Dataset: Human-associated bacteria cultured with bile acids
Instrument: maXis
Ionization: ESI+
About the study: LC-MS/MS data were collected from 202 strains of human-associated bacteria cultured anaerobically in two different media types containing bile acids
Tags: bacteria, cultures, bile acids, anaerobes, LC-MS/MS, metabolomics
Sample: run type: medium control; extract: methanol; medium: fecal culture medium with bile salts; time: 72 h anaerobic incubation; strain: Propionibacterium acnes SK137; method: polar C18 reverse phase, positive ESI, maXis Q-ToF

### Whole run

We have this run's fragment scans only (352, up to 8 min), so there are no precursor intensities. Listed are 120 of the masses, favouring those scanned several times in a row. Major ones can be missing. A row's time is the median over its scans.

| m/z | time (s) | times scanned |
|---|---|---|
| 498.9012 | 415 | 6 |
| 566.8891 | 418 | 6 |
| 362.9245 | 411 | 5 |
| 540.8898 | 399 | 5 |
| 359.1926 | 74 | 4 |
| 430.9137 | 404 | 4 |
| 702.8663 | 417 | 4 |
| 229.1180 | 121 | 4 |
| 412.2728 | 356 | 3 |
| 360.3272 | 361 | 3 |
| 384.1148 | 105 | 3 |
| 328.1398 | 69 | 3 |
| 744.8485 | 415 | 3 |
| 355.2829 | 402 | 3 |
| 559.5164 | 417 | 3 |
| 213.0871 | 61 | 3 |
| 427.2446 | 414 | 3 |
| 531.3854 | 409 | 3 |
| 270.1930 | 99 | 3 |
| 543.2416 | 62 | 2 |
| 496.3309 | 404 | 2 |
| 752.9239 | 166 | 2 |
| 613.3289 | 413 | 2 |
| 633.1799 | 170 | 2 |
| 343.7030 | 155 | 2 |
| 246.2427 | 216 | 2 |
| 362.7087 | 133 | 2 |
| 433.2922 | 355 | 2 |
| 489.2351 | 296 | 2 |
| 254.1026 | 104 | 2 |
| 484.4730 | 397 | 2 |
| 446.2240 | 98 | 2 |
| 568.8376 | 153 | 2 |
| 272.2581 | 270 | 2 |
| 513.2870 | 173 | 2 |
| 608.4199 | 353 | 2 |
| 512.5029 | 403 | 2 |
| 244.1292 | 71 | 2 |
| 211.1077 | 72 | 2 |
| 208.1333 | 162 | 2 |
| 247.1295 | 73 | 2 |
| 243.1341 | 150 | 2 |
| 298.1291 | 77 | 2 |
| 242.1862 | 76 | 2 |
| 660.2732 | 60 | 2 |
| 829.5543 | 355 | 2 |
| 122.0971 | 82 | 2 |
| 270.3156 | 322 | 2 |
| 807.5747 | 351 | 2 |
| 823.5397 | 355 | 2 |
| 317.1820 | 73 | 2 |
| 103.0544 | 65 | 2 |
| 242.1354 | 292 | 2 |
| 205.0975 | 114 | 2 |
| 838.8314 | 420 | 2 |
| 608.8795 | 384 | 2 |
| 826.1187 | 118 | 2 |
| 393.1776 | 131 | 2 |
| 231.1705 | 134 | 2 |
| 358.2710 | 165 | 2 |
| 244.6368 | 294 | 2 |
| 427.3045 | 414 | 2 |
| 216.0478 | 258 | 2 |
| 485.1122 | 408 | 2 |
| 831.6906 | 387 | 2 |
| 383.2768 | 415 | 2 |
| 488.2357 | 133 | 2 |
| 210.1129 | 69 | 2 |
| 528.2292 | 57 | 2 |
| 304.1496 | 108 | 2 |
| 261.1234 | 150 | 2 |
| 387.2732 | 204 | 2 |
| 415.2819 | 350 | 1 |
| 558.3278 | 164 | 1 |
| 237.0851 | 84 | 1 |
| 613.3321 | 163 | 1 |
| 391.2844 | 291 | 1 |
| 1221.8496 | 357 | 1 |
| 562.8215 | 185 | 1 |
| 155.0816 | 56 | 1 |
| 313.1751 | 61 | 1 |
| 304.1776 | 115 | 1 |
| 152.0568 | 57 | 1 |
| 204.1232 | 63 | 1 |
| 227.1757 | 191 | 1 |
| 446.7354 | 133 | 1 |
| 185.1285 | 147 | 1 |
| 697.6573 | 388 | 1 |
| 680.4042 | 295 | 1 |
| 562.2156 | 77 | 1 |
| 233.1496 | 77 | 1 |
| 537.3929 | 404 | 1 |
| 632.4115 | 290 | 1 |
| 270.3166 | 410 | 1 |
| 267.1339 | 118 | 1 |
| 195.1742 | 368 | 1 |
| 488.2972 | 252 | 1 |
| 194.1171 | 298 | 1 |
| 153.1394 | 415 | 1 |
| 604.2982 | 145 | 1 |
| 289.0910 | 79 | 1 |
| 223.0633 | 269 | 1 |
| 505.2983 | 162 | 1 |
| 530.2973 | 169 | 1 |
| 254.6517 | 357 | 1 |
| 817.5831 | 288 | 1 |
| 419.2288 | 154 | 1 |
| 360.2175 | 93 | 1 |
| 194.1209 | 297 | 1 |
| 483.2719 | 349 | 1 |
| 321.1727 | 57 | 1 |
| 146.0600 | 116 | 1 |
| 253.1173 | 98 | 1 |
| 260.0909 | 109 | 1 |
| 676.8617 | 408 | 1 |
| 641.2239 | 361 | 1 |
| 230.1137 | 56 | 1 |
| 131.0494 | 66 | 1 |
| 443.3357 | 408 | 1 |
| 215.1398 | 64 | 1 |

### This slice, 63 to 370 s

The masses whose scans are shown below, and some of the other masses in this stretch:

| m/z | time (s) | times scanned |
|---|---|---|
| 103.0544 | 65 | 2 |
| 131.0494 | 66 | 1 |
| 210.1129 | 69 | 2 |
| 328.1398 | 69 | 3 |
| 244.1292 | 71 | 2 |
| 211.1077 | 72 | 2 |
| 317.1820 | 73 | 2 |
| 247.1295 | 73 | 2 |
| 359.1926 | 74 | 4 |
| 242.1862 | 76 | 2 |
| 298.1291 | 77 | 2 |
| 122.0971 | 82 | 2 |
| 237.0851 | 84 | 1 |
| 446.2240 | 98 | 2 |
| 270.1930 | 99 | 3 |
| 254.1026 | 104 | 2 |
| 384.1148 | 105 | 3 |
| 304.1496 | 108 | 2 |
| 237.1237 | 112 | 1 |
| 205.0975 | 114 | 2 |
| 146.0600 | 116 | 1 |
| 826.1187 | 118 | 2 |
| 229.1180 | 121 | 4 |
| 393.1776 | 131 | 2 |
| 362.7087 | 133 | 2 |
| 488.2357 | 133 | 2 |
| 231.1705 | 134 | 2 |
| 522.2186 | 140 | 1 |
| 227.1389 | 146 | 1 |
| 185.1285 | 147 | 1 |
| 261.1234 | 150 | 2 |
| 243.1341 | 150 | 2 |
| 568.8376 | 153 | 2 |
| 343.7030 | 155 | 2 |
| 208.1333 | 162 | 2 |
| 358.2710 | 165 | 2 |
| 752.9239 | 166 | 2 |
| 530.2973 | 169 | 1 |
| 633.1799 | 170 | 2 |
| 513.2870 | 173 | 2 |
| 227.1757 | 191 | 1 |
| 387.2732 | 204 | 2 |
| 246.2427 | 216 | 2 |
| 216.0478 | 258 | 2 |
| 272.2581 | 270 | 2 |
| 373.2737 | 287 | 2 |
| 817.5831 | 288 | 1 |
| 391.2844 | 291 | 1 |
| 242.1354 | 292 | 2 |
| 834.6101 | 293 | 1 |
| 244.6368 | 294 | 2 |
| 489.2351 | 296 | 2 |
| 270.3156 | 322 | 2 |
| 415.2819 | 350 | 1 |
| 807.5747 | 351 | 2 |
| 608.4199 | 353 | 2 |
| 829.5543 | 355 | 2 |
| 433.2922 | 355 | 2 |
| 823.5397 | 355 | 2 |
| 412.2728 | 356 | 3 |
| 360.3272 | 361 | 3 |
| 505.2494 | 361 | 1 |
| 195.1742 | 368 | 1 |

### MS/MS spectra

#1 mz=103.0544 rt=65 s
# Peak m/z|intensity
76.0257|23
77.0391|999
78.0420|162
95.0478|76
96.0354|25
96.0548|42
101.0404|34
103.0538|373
Ion formula C8H7+; adduct and structure open.
Peaks:
  77.0391 C6H5+ (loss of C2H2)
  103.0538 C8H7+ (precursor)

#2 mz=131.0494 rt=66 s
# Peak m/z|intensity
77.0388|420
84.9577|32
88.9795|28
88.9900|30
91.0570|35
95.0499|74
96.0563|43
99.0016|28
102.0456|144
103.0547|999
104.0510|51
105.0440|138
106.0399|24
Ion formula C9H7O+; adduct and structure open.
Peaks:
  77.0388 C6H5+ (loss of C3H2O)
  102.0456 C8H6+•
  103.0547 C8H7+ (loss of CO)

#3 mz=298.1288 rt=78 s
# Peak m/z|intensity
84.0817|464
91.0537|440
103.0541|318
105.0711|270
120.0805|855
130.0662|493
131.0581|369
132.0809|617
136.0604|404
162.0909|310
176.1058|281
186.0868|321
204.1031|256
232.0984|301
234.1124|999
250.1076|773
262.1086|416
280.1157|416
C14H20NO6+; most likely C14H19NO6 as [M+H]+. No structure assigned.
Chance of each structure for C14H19NO6 [M+H]+:
  O=C(O)C(Cc1ccccc1)NCC(=O)C(O)C(O)CO (0.22)
  O=C(O)C(Cc1ccccc1)NCC1(O)OCC(O)C1O (0.10)
  O=CC(NC(Cc1ccccc1)C(=O)O)C(O)C(O)CO (in silico) (0.03)
  something else (0.65)
Peaks:
  84.0817 C5H10N+
  91.0537 C7H7+
  103.0541 C8H7+
  120.0805 C8H10N+
  132.0809 C9H10N+
  136.0604 C4H10NO4+
  162.0909 C10H12NO+
  204.1031 C12H14NO2+ (loss of C2H6O4)
  234.1124 C13H16NO3+ (loss of CH2O2 + H2O)
  250.1076 C13H16NO4+ (loss of CH4O2)
  262.1086 C14H16NO4+ (loss of 2 H2O)

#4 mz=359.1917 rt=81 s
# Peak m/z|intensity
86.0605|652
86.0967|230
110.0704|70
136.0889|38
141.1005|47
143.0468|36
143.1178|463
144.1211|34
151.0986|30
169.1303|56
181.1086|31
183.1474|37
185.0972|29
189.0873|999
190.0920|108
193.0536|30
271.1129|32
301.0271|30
C15H27N4O6+; most likely C15H26N4O6 as [M+H]+. No structure assigned.
Chance of each structure for C15H26N4O6 [M+H]+:
  CC(C)CC(NC(=O)CN)C(=O)N1CC(O)CC1C(=O)NCC(=O)O (in silico) (0.10)
  CCC(C)C(NC(=O)CN)C(=O)N1CC(O)CC1C(=O)NCC(=O)O (in silico) (0.04)
  something else (0.86)
Peaks:
  86.0605 C4H8NO+
  86.0967 C5H12N+
  110.0704 C5H8N3+
  143.1178 C7H15N2O+
  189.0873 C7H13N2O4+

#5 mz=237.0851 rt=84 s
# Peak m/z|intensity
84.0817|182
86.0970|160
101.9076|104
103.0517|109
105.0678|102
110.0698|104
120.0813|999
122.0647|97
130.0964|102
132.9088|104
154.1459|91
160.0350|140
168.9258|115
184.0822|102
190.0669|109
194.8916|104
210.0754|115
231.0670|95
Ion formula C9H14N2NaO4+; adduct and structure open. This ion alone may not settle the call.
Peaks:
  84.0817 C5H10N+
  86.0970 C5H12N+
  120.0813 C8H10N+

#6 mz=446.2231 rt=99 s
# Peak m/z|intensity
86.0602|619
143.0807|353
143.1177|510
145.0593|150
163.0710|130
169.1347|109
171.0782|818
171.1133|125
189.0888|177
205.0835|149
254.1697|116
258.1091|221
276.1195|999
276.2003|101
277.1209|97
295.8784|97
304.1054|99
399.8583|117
C18H32N5O8+; most likely C18H31N5O8 as [M+H]+. No structure assigned.
Chance of each structure for C18H31N5O8 [M+H]+:
  CC(C)CC(NC(=O)CN)C(=O)N1CC(O)CC1C(=O)NCC(=O)NC(CO)C(=O)O (in silico) (0.07)
  CCC(C)C(NC(=O)CN)C(=O)N1CC(O)CC1C(=O)NCC(=O)NC(CO)C(=O)O (in silico) (0.04)
  something else (0.89)
Peaks:
  86.0602 C4H8NO+
  143.0807 C6H11N2O2+
  143.1177 C7H15N2O+
  163.0710 C5H11N2O4+
  171.0782 C10H9N3+•
  171.1133 C8H15N2O2+
  189.0888 C10H11N3O+•
  205.0835 C10H11N3O2+•
  254.1697 C9H24N3O5+
  258.1091 C10H16N3O5+
  276.1195 C10H18N3O6+

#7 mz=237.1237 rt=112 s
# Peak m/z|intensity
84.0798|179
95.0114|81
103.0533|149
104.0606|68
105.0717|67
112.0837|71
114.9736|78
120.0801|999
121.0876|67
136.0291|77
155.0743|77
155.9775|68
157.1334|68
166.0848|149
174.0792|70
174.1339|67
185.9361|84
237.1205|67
Ion formula C12H17N2O3+; adduct and structure open.
Chance of each structure for C12H16N2O3 [M+H]+:
  beta-Ala-Phe, NCCC(=O)NC(Cc1ccccc1)C(=O)O (0.17)
  Ala-phe, CC(N)C(=O)NC(Cc1ccccc1)C(=O)O (0.08)
  2-(ethylcarbamoylamino)-3-phenylpropanoic acid, CCNC(=O)NC(Cc1ccccc1)C(=O)O (0.03)
  something else (0.72)
Peaks:
  103.0533 C8H7+
  120.0801 C8H10N+
  237.1205 C12H17N2O3+ (precursor)

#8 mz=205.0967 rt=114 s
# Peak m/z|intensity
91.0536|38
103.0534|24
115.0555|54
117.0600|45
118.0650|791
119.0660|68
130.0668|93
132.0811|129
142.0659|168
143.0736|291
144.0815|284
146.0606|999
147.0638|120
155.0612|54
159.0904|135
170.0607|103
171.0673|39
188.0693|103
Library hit: Tryptophan; C11H12N2O2; [M+H]+; NC(Cc1c[nH]c2ccccc12)C(=O)O.
Peaks:
  91.0536 C7H7+
  118.0650 C8H8N+ (loss of C3H5NO2)
  132.0811 C9H10N+ (loss of C2H3NO2)
  142.0659 C10H8N+ (loss of CH5NO2)
  143.0736 C10H9N+•
  144.0815 C10H10N+ (loss of CH3NO2)
  146.0606 C9H8NO+ (loss of C2H5NO)
  170.0607 C11H8NO+ (loss of H2O + NH3)

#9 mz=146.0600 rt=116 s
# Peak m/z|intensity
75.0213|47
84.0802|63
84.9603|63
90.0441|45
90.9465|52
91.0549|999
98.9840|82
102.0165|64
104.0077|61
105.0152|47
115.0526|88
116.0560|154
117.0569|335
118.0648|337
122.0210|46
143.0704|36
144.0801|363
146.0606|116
Ion formula C9H8NO+; adduct and structure open. Class: Indoles and derivatives. May be an in-source fragment.
Peaks:
  91.0549 C7H7+ (loss of C2HNO)
  117.0569 C8H7N+•
  118.0648 C8H8N+ (loss of CO)
  146.0606 C9H8NO+ (precursor)

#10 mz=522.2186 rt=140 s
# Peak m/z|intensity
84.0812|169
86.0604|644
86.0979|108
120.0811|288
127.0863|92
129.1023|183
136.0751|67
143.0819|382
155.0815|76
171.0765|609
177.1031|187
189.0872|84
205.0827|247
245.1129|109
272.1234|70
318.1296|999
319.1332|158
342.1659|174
C23H32N5O9+; most likely C23H31N5O9 as [M+H]+. No structure assigned.
Chance of each structure for C23H31N5O9 [M+H]+:
  NCC(=O)NC(Cc1ccccc1)C(=O)N1CC(O)CC1C(=O)NCC(=O)NC(CCC(=O)O)C(=O)O (in silico) (0.15)
  something else (0.85)
Peaks:
  84.0812 C5H10N+
  86.0604 C4H8NO+
  120.0811 C8H10N+
  127.0863 C6H11N2O+
  129.1023 C6H13N2O+
  136.0751 C8H10NO+
  143.0819 C6H11N2O2+
  155.0815 C7H11N2O2+
  171.0765 C7H11N2O3+
  177.1031 C10H13N2O+
  189.0872 C7H13N2O4+
  205.0827 C7H13N2O5+
  245.1129 C10H17N2O5+
  272.1234 C11H18N3O5+
  318.1296 C12H20N3O7+
  342.1659 C15H24N3O6+

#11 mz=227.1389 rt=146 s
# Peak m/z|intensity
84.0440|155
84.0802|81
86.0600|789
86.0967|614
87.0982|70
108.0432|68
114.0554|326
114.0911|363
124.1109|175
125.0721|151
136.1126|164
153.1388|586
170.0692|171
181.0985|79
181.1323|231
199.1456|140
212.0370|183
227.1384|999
C11H18N2O3, [M+H]+: cyclo(L-Leu-L-4-Hyp) or an isomer (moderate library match). CC(C)CC1NC(=O)C2CC(O)CN2C1=O.
Peaks:
  86.0600 C4H8NO+
  86.0967 C5H12N+
  114.0554 C5H8NO2+
  114.0911 C6H12NO+
  136.1126 C9H14N+ (loss of C2H5NO3)
  153.1388 C9H17N2+ (loss of C2H2O3)
  170.0692 C7H10N2O3+•
  227.1384 C11H19N2O3+ (precursor)

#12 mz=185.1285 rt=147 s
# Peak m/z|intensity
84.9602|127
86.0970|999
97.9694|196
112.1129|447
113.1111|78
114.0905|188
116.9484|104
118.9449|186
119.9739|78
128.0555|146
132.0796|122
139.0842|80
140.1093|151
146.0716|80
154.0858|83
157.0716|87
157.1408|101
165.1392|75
Ion formula C9H17N2O2+; adduct and structure open.
Peaks:
  86.0970 C5H12N+ (loss of C4H5NO2)
  112.1129 C7H14N+ (loss of C2H3NO2)
  114.0905 C6H12NO+ (loss of C3H5NO)
  154.0858 C8H12NO2+ (loss of CH5N)

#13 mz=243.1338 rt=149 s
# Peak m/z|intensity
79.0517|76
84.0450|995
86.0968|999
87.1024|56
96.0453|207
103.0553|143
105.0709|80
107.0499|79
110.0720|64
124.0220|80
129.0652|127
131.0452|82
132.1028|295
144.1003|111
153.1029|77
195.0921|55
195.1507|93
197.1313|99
Ion formula C11H19N2O4+; adduct and structure open.
Peaks:
  84.0450 C4H6NO+
  86.0968 C5H12N+
  96.0453 C5H6NO+
  107.0499 C7H7O+
  129.0652 C5H9N2O2+
  131.0452 C4H7N2O3+
  132.1028 C6H14NO2+
  153.1029 C8H13N2O+ (loss of C3H6O3)

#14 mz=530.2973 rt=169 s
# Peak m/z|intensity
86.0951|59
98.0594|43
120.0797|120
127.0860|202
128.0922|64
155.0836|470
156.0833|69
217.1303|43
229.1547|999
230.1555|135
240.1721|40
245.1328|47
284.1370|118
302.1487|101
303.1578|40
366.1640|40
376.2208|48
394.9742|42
C27H40N5O6+; most likely C27H39N5O6 as [M+H]+. No structure assigned.
Chance of each structure for C27H39N5O6 [M+H]+:
  CCC(C)C(NC(=O)C1CCCN1C(=O)C(Cc1ccccc1)NC(=O)C1CCCN1C(=O)CN)C(=O)O (0.45)
  CC(C)CC(NC(=O)C1CCCN1C(=O)C(Cc1ccccc1)NC(=O)C1CCCN1C(=O)CN)C(=O)O (0.14)
  something else (0.41)
Peaks:
  98.0594 C5H8NO+
  127.0860 C6H11N2O+
  217.1303 C8H17N4O3+
  229.1547 C11H21N2O3+
  245.1328 C19H17+
  302.1487 C16H20N3O3+

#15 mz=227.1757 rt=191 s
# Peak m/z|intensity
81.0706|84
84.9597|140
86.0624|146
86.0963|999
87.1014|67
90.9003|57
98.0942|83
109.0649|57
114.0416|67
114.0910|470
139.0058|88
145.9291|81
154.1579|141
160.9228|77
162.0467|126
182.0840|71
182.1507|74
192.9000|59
Ion formula C12H23N2O2+; adduct and structure open. Class: Carboxylic acids and derivatives.
Peaks:
  81.0706 C6H9+
  86.0963 C5H12N+
  109.0649 C7H9O+
  114.0910 C6H12NO+

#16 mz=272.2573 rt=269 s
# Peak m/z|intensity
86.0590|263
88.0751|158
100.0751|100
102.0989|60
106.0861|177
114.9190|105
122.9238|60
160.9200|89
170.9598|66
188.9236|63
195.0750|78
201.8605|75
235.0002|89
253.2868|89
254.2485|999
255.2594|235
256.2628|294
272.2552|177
Ion formula C16H34NO2+; adduct and structure open.
Peaks:
  88.0751 C4H10NO+
  100.0751 C5H10NO+
  106.0861 C4H12NO2+
  254.2485 C16H32NO+ (loss of H2O)
  272.2552 C16H34NO2+ (precursor)

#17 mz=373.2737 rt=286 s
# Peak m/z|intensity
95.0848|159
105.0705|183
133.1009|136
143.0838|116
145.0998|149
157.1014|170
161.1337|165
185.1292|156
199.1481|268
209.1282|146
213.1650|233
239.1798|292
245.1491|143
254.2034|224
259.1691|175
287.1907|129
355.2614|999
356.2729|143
Ion formula C24H37O3+; adduct and structure open.
Peaks:
  95.0848 C7H11+
  105.0705 C8H9+
  133.1009 C10H13+
  157.1014 C12H13+
  199.1481 C15H19+
  213.1650 C16H21+
  239.1798 C18H23+
  254.2034 C19H26+•
  259.1691 C17H23O2+
  355.2614 C24H35O2+ (loss of H2O)
  356.2729 C24H36O2+•

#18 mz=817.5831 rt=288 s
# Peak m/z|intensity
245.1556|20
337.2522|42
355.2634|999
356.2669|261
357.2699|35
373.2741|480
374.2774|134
Ion formula C48H81O10+; adduct and structure open.
Peaks:
  337.2522 C24H33O+
  355.2634 C24H35O2+
  373.2741 C24H37O3+

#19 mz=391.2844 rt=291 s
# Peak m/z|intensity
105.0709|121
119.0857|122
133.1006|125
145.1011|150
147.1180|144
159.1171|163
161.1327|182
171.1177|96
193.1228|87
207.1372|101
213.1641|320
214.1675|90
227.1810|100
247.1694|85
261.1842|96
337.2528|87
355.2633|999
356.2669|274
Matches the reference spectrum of cholic acid. Formula C24H40O5, ion [M+H-H2O]+, structure CC(CCC(=O)O)C1CCC2C3C(O)CC4CC(O)CCC4(C)C3CC(O)C12C. Could also be CC(CCC(=O)O)C1CCC2(O)C3C(O)CC4CC(O)CCC4(C)C3CCC12C.
Peaks:
  119.0857 C9H11+
  133.1006 C10H13+
  145.1011 C11H13+
  159.1171 C12H15+
  161.1327 C12H17+
  171.1177 C13H15+
  193.1228 C12H17O2+
  207.1372 C13H19O2+
  213.1641 C16H21+
  247.1694 C16H23O2+
  261.1842 C17H25O2+
  337.2528 C24H33O+ (loss of 3 H2O)
  355.2633 C24H35O2+ (loss of 2 H2O)

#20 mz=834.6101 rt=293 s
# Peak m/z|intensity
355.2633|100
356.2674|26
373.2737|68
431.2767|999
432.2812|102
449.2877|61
Best ion formula, uncertain: C48H84NO10+.
Peaks:
  355.2633 C24H35O2+
  373.2737 C24H37O3+
  431.2767 C26H39O5+
  449.2877 C26H41O6+

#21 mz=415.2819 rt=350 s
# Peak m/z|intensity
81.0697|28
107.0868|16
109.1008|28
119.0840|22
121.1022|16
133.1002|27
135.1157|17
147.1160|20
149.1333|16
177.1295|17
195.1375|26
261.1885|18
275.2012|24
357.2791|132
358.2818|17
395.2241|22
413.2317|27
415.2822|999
Ion formula C24H40NaO4+; adduct and structure open. Class: Steroids and steroid derivatives.
Peaks:
  81.0697 C6H9+
  109.1008 C8H13+
  133.1002 C10H13+
  147.1160 C11H15+
  149.1333 C11H17+
  195.1375 C12H19O2+
  275.2012 C18H27O2+
  357.2791 C24H37O2+
  415.2822 C24H40NaO4+ (precursor)

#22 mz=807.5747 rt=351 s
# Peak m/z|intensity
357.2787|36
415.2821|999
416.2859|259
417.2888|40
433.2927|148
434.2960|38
Ion formula C48H80NaO8+; adduct and structure open.

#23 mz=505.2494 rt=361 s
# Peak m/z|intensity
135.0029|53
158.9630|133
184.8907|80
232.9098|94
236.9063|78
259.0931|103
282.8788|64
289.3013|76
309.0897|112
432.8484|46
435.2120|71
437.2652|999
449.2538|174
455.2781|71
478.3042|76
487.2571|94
Best ion formula, uncertain: C25H37N4O5S+. This scan alone may not settle the call. Much of the strong signal is not assigned to this ion.

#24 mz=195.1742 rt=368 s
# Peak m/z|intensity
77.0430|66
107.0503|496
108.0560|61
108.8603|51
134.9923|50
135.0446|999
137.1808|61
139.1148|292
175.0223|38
Ion formula C13H23O+; adduct and structure open. This scan alone may not settle the call. Much of the strong signal is not assigned to this ion.

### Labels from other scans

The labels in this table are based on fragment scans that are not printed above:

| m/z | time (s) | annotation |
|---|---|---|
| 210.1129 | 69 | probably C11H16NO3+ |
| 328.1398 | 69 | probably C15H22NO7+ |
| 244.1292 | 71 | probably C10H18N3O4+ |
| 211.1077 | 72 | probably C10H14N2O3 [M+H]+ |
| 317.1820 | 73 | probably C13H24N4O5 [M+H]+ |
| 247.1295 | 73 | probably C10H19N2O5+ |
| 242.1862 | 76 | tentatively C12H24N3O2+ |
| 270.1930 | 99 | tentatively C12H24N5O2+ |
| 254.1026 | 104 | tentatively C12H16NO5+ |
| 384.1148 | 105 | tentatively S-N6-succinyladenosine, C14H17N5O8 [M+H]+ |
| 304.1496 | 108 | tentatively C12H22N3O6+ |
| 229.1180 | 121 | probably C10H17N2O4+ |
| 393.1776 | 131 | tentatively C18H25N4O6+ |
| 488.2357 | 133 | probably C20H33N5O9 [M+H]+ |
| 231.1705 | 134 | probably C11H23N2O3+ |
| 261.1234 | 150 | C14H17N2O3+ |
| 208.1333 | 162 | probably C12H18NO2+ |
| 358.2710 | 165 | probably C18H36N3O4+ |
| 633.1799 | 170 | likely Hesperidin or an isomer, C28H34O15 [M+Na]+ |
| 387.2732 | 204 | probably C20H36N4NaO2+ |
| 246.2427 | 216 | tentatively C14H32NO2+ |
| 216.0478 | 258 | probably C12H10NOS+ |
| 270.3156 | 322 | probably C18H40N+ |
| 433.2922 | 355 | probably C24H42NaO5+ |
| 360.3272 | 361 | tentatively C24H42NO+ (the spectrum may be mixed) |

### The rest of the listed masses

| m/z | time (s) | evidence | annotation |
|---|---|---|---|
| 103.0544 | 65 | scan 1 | C8H7+ |
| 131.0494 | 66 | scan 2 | C9H7O+ |
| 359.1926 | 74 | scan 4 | probably C15H26N4O6 [M+H]+ |
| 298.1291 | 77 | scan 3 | probably C14H19NO6 [M+H]+ |
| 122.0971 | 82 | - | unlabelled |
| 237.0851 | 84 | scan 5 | probably C9H14N2NaO4+ |
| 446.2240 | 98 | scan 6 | probably C18H31N5O8 [M+H]+ |
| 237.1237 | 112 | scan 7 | C12H17N2O3+ |
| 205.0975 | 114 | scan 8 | putatively Tryptophan, C11H12N2O2 [M+H]+ |
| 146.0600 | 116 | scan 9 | C9H8NO+ |
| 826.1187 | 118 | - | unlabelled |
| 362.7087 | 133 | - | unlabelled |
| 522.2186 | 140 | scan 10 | probably C23H31N5O9 [M+H]+ |
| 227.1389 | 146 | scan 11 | tentatively cyclo(L-Leu-L-4-Hyp) or an isomer, C11H18N2O3 [M+H]+ |
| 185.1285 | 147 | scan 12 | C9H17N2O2+ |
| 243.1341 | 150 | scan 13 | C11H19N2O4+ |
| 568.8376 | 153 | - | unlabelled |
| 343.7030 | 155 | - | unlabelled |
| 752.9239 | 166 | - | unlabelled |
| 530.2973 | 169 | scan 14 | probably C27H39N5O6 [M+H]+ |
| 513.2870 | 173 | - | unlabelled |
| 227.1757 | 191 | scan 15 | C12H23N2O2+ |
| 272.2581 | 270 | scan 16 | C16H34NO2+ |
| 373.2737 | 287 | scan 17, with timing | probably [M+H-2H2O]+ of the molecule that gives 391.2844 (putatively cholic acid or an isomer) |
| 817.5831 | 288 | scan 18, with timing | probably [2M+H]+ of the molecule that gives 391.2844 (putatively cholic acid or an isomer) |
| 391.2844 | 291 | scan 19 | putatively cholic acid or an isomer, C24H40O5 [M+H-H2O]+ |
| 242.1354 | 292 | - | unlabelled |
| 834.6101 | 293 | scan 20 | tentatively C48H84NO10+ |
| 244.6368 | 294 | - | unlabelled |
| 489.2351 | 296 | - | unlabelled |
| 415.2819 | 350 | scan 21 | C24H40NaO4+ |
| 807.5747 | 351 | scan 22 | C48H80NaO8+ |
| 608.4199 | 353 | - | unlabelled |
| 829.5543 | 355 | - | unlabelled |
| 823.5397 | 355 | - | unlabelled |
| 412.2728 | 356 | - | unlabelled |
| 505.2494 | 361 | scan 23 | tentatively C25H37N4O5S+ (the spectrum may be mixed) |
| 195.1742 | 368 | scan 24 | probably C13H23O+ (the spectrum may be mixed) |

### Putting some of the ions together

- At 291 s, 3 masses probably come from one molecule, putatively cholic acid or an isomer (C24H40O5): 391.2844 [M+H-H2O]+, 373.2737 [M+H-2H2O]+ and 817.5831 [2M+H]+.